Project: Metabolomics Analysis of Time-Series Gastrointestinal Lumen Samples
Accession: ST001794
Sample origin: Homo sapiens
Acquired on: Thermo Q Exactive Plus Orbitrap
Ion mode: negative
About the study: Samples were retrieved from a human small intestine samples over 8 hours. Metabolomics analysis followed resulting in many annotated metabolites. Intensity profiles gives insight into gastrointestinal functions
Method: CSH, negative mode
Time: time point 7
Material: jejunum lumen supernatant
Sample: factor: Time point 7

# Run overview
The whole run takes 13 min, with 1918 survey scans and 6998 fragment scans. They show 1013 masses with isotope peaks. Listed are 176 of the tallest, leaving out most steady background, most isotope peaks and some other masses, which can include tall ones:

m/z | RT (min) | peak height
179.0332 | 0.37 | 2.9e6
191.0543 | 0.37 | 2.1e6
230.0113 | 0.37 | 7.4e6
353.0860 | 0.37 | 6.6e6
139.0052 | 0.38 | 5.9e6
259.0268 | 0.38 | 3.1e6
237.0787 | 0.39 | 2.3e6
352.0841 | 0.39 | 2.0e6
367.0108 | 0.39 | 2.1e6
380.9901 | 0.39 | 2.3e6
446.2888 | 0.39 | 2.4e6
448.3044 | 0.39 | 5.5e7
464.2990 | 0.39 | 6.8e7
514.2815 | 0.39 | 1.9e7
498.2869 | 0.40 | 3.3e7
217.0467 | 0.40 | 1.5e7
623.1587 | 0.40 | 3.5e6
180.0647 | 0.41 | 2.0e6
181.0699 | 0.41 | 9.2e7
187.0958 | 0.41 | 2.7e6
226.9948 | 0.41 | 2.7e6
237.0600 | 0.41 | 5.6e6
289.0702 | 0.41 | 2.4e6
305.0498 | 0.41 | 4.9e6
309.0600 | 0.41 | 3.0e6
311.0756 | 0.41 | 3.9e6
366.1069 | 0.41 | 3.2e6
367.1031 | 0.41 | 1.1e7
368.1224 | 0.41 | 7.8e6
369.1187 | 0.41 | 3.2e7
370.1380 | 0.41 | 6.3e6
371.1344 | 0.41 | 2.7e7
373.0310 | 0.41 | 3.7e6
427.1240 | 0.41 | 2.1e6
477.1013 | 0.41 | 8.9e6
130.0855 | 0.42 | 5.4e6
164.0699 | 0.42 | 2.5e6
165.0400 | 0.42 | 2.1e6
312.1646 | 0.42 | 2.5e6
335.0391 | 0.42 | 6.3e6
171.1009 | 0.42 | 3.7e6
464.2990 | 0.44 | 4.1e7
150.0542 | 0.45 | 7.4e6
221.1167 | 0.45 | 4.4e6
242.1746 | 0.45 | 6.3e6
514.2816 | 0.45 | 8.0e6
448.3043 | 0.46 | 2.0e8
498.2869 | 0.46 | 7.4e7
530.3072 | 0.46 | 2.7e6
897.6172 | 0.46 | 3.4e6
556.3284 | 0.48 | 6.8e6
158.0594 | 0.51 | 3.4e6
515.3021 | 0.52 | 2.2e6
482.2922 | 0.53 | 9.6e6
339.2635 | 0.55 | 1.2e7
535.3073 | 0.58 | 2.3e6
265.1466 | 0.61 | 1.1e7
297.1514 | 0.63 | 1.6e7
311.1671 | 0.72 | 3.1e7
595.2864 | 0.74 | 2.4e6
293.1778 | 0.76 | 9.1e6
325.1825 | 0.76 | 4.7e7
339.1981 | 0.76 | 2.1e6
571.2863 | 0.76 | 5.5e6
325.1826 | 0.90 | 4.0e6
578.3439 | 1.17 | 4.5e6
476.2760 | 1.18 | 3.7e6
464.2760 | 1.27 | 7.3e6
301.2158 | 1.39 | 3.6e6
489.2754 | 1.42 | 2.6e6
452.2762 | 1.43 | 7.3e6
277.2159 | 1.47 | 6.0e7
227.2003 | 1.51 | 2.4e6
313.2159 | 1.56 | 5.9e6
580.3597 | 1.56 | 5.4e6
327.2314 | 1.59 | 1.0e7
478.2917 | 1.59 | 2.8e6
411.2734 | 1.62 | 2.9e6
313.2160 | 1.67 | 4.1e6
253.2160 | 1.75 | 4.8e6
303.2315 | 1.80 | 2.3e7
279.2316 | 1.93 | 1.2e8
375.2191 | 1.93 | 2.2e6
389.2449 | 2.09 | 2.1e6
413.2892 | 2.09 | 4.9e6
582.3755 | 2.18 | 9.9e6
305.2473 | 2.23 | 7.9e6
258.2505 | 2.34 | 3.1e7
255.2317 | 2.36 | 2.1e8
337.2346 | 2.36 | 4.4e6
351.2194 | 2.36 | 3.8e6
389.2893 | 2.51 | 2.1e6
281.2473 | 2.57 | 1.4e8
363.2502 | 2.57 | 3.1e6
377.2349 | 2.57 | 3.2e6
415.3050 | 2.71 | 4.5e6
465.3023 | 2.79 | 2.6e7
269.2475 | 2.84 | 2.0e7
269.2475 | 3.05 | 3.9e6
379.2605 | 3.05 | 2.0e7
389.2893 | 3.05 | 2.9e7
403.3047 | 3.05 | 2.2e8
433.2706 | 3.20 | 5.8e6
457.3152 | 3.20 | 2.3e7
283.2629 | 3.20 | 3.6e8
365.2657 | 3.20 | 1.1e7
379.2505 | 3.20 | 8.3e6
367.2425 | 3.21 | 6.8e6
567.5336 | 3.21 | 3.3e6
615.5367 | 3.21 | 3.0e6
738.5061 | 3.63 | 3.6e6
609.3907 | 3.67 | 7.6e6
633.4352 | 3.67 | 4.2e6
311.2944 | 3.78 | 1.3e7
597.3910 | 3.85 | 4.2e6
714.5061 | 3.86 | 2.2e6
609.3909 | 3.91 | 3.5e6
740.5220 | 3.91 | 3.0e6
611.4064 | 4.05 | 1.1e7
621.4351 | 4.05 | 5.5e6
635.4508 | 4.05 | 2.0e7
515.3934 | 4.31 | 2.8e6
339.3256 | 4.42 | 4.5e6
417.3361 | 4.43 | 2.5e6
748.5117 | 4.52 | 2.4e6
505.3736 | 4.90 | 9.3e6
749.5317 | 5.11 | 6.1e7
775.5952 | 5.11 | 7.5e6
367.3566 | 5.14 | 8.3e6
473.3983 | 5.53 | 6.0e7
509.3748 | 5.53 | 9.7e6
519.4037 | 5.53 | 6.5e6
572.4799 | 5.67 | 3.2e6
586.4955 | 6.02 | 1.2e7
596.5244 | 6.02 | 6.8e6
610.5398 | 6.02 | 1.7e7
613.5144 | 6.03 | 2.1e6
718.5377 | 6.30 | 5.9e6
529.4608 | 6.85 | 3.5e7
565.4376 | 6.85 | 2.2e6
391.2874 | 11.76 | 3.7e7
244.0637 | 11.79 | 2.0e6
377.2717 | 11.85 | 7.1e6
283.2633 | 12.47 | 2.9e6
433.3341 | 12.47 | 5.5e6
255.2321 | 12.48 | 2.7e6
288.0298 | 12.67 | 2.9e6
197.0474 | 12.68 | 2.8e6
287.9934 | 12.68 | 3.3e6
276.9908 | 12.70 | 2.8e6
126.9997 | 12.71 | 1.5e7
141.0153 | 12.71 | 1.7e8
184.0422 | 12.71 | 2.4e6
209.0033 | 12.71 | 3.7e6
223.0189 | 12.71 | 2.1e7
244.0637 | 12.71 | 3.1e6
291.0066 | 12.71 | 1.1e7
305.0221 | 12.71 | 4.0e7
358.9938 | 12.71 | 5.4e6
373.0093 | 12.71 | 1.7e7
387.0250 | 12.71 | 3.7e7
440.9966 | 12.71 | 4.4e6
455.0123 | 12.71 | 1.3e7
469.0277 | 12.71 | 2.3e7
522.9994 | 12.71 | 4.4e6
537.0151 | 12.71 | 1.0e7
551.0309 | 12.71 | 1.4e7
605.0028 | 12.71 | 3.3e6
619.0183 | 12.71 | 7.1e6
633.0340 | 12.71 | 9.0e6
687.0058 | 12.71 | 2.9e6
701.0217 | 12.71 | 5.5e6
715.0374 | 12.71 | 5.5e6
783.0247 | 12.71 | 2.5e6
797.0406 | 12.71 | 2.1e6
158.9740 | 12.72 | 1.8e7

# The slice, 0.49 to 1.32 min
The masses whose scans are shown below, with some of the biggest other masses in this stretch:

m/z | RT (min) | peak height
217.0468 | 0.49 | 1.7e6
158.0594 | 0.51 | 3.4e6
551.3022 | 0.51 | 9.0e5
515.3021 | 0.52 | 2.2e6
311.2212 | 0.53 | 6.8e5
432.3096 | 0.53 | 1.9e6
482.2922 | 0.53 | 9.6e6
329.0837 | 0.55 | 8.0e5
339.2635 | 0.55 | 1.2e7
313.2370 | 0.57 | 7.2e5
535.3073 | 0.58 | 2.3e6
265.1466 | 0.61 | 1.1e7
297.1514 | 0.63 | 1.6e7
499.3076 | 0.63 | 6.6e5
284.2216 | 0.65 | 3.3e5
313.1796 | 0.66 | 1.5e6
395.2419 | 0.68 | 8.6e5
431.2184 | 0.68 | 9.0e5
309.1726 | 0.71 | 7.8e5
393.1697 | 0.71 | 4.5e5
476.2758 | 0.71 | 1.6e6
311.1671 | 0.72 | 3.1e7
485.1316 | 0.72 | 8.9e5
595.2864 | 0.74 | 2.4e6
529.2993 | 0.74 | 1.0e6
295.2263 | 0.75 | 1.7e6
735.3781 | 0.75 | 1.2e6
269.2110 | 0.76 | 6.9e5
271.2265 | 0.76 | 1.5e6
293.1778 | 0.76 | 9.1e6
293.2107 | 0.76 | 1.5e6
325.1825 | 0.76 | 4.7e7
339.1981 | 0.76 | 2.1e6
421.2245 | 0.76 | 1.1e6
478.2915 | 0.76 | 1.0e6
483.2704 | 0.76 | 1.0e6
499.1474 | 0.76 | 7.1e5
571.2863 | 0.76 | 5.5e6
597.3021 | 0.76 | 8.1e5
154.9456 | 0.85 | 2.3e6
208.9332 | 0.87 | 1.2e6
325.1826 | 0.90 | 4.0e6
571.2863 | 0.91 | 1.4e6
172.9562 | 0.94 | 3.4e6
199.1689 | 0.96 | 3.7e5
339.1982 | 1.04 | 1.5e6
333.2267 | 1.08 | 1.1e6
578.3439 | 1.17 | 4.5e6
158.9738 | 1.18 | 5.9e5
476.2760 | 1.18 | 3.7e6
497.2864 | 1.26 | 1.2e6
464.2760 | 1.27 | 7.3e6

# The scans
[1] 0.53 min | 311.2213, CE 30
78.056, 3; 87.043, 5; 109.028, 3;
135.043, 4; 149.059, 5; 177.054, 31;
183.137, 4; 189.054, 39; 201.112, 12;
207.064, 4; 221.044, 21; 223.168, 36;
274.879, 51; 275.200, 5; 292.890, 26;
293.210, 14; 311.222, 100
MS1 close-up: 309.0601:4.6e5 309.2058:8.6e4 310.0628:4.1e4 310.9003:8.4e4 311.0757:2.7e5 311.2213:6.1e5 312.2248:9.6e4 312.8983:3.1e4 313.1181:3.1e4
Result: Composition C18H31O4-; not identified further. Much of the strong signal is not assigned to this ion.

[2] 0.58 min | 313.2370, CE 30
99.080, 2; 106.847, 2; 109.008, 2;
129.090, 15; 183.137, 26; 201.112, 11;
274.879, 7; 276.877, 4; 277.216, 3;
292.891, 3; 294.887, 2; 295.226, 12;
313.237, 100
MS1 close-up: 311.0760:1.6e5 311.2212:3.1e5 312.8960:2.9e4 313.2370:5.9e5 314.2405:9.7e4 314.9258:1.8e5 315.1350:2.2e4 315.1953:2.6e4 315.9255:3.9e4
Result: Tentatively the lipid FA 18:1;O2 (C18H34O4, [M-H]-).
Peak formulas, by exact mass:
  313.237 = C18H33O4- precursor
  295.226 = C18H31O3- (H2O lost)
  277.216 = C18H29O2- (2 H2O lost)
  201.112 = C10H17O4-
  183.137 = C11H19O2-
  99.080 = C6H11O-

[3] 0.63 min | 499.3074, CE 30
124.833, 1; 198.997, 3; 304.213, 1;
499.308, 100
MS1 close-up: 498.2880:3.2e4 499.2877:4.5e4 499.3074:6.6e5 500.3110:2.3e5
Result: Best ion formula, uncertain: C27H47O6S-. This ion alone may not settle the call.

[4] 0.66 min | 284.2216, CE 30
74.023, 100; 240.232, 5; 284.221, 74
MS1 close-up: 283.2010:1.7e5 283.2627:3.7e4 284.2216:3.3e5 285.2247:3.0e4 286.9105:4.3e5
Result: Best ion formula, uncertain: C16H30NO3-. Much of the strong signal is not assigned to this ion.

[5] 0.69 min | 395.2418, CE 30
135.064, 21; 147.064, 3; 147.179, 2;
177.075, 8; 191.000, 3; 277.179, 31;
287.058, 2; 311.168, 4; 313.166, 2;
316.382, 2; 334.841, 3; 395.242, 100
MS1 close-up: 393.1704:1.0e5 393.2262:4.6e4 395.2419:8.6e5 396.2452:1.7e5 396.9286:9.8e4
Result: Tentatively CC(C)(C)c1cc(CCC(=O)OCC(CO)(CO)CO)cc(C(C)(C)C)c1O (C22H36O6, [M-H]-).
Candidates for C22H36O6 [M-H]-, with the chance of each:
  CC(C)(C)c1cc(CCC(=O)OCC(CO)(CO)CO)cc(C(C)(C)C)c1O 0.65
  other 0.35
Peak formulas, by exact mass:
  395.242 = C22H35O6- precursor
  277.179 = C17H25O3-
  177.075 = C7H13O5-

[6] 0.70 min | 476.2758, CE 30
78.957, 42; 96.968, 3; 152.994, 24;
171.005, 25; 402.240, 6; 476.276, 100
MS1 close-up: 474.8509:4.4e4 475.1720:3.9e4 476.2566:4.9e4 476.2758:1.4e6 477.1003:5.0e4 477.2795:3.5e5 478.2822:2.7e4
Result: Composition C23H43NO7P-; not identified further.
Peak formulas, by exact mass:
  476.276 = C23H43NO7P- precursor
  402.240 = C20H37NO5P- (C3H6O2 lost)
  171.005 = C3H8O6P-
  152.994 = C3H6O5P-

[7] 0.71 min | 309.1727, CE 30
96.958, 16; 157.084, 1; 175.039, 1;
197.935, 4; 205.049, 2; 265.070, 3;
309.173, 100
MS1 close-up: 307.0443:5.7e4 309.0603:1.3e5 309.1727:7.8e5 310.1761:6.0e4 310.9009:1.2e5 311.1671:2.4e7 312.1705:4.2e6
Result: Best ion formula, uncertain: C14H29O5S-. A better scan would help confirm this.

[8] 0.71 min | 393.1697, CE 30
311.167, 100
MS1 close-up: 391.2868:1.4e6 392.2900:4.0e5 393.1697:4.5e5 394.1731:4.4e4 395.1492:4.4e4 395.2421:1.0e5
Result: Likely formula C18H30O3S ([M-H+HCOONa]-, ion C19H30NaO5S-). This ion alone may not settle the call.
Peak formulas, by exact mass:
  311.167 = C17H27O3S- (C2H3NaO2 lost)

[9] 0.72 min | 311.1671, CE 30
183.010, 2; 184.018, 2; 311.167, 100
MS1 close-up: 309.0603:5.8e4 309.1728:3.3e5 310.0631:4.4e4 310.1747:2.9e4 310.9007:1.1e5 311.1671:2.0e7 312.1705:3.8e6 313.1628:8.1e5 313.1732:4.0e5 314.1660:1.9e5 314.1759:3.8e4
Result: Likely formula C17H28O3S ([M-H]-, ion C17H27O3S-). Class: Benzene and substituted derivatives.
Candidates for C17H28O3S [M-H]-, with the chance of each:
  4-undecan-2-ylbenzenesulfonic acid, CCCCCCCCCC(C)c1ccc(S(=O)(=O)O)cc1 0.19
  other 0.81
Peak formulas, by exact mass:
  311.167 = C17H27O3S- precursor
  184.018 = C8H8O3S-•
  183.010 = C8H7O3S-

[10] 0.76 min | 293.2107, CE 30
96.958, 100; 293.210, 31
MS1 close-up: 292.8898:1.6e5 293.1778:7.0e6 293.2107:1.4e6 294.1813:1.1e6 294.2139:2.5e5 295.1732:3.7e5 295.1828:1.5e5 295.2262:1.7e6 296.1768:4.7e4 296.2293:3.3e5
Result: Best ion formula, uncertain: C16H30NaO3-. This ion alone may not settle the call. The spectrum may be mixed.

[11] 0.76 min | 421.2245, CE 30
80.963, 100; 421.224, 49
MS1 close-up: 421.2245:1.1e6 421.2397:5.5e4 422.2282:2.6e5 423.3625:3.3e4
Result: Tentatively Docusate, CCCCC(CC)COC(=O)CC(C(=O)OCC(CC)CCCC)S(=O)(=O)O (C20H38O7S, [M-H]-). Much of the strong signal is not assigned to this ion.

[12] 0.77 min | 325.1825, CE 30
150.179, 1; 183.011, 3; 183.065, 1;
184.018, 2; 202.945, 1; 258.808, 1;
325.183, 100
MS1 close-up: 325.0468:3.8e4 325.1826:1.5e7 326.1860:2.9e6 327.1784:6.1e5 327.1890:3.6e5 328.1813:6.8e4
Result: Tentatively Dodecylbenzenesulfonic acid, CCCCCCCCCCCCc1ccc(S(=O)(=O)O)cc1 or a related isomer (C18H30O3S, [M-H]-).
Peak formulas, by exact mass:
  325.183 = C18H29O3S- precursor
  184.018 = C8H8O3S-•
  183.011 = C8H7O3S-

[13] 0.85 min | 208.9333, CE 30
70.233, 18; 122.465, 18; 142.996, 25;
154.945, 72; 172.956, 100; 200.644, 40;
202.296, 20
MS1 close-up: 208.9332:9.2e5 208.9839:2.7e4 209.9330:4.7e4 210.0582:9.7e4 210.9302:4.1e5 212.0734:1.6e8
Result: Best ion formula, uncertain: C7H4Cl3O-. A better scan would help confirm this.
Peak formulas, by exact mass:
  172.956 = C7H3Cl2O- (HCl lost)

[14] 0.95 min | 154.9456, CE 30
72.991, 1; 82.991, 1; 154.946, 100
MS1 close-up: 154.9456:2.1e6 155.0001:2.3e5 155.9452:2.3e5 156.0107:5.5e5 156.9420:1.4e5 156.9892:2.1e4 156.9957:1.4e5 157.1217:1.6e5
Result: Best ion formula, uncertain: C7HCl2-. May be an in-source fragment.

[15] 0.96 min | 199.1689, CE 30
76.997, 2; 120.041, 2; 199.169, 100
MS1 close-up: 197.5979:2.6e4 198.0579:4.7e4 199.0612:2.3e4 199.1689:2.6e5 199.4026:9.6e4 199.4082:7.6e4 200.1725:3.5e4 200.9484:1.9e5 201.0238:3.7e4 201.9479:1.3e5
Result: Composition C12H23O2-; not identified further. May be an in-source fragment.

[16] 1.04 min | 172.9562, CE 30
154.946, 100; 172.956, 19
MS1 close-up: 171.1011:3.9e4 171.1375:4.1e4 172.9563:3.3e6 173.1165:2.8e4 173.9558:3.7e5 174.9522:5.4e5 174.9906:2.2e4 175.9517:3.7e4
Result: Composition C7H3Cl2O-; not identified further. May be an in-source fragment.

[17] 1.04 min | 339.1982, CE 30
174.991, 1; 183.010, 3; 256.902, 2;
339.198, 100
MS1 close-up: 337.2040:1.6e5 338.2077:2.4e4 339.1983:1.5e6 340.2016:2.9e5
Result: Best ion formula, uncertain: C19H31O3S-. A better scan would help confirm this.

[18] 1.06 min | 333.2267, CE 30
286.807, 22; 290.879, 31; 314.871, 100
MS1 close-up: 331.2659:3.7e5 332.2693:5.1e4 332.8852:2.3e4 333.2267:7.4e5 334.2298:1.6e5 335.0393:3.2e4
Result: Best ion formula, uncertain: C17H33O6-. Much of the strong signal is not assigned to this ion.

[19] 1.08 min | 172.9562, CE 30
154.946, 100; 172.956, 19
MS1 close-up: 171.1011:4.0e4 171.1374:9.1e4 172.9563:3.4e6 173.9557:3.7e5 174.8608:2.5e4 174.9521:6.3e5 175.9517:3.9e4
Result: Composition C7H3Cl2O-; not identified further. May be an in-source fragment.

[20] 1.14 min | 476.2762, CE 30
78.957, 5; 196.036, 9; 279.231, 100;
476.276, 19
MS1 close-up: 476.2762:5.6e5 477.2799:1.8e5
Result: lysophosphatidylethanolamine; LPE 18:2; C23H44NO7P; [M-H]-.
Peak formulas, by exact mass:
  476.276 = C23H43NO7P- precursor
  279.231 = C18H31O2-
  196.036 = C5H11NO5P-

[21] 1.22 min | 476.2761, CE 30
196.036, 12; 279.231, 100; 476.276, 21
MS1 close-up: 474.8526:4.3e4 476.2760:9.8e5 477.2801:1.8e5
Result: [M-H]- of LPE 18:2, C23H44NO7P (rule-based lipid annotation). The chain is known only by its carbons and double bonds.
Peak formulas, by exact mass:
  476.276 = C23H43NO7P- precursor
  279.231 = C18H31O2-
  196.036 = C5H11NO5P-

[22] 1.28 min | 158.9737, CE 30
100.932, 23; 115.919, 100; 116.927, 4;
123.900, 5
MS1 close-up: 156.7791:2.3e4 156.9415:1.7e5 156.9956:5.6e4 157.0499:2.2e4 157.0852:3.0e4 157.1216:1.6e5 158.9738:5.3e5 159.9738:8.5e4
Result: Likely inorganic or metal-containing ion.

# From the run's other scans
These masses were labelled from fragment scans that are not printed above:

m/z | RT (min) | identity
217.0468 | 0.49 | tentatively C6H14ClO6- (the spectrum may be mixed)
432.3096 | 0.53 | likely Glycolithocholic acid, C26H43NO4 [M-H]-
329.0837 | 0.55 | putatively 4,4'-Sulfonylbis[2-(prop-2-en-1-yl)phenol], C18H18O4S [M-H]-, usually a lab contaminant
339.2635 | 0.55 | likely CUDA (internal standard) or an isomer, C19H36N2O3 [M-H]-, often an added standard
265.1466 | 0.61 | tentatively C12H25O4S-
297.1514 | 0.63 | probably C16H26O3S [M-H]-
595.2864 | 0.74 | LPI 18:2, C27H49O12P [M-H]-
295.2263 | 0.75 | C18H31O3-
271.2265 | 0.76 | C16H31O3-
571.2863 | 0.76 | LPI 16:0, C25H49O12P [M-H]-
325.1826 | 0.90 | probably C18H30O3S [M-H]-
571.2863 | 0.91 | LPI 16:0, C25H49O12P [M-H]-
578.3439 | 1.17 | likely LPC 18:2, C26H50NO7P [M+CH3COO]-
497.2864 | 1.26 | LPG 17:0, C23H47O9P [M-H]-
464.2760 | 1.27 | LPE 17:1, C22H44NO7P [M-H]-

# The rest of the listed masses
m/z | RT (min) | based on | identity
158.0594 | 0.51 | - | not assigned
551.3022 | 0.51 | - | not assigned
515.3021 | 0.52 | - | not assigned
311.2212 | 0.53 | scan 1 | probably C18H31O4- (the spectrum may be mixed)
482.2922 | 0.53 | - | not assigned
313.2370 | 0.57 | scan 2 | tentatively FA 18:1;O2, C18H34O4 [M-H]-
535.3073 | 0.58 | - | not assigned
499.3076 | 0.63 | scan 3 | tentatively C27H47O6S-
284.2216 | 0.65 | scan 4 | tentatively C16H30NO3- (the spectrum may be mixed)
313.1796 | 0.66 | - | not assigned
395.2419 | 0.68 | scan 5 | tentatively CC(C)(C)c1cc(CCC(=O)OCC(CO)(CO)CO)cc(C(C)(C)C)c1O, C22H36O6 [M-H]-, usually a lab contaminant
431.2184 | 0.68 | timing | probably [M+Cl]- of the molecule that gives 395.2419 (C22H36O6), usually a lab contaminant
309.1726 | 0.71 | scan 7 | tentatively C14H29O5S-
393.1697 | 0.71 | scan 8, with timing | probably [M-H+CH3COONa]- of the molecule that gives 311.1671 (C17H28O3S)
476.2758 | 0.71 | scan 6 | C23H43NO7P-
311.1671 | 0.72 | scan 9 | probably C17H28O3S [M-H]-
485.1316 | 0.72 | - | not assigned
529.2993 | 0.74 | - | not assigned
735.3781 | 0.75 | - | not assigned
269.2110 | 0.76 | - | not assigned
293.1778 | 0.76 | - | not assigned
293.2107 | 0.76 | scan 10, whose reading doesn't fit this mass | not assigned
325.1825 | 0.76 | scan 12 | tentatively Dodecylbenzenesulfonic acid or an isomer, C18H30O3S [M-H]-, usually a lab contaminant
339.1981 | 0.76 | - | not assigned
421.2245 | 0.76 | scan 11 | tentatively Docusate, C20H38O7S [M-H]- (the spectrum may be mixed), usually a lab contaminant
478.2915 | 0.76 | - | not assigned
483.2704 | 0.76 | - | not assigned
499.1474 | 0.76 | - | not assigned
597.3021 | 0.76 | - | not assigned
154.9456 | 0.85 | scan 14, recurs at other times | tentatively C7HCl2- (perhaps background, or a peak's tail)
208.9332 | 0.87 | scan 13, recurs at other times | tentatively C7H4Cl3O- (perhaps background, or a peak's tail)
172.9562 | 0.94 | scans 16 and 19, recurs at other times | probably C7H3Cl2O- (perhaps background, or a peak's tail)
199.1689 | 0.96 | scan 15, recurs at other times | probably C12H23O2- (perhaps background, or a peak's tail)
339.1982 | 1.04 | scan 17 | tentatively C19H31O3S-
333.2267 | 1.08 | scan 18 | tentatively C17H33O6- (the spectrum may be mixed)
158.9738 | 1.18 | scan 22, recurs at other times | probably an inorganic or metal-containing ion (perhaps background, or a peak's tail)
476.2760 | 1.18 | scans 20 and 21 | LPE 18:2, C23H44NO7P [M-H]-

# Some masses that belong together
- At 0.68 min, 2 masses probably come from one molecule, tentatively CC(C)(C)c1cc(CCC(=O)OCC(CO)(CO)CO)cc(C(C)(C)C)c1O (C22H36O6), usually a lab contaminant: 395.2419 [M-H]- and 431.2184 [M+Cl]-.
- At 0.72 min, 2 masses probably come from one molecule, C17H28O3S: 311.1671 [M-H]- and 393.1697 [M-H+CH3COONa]-.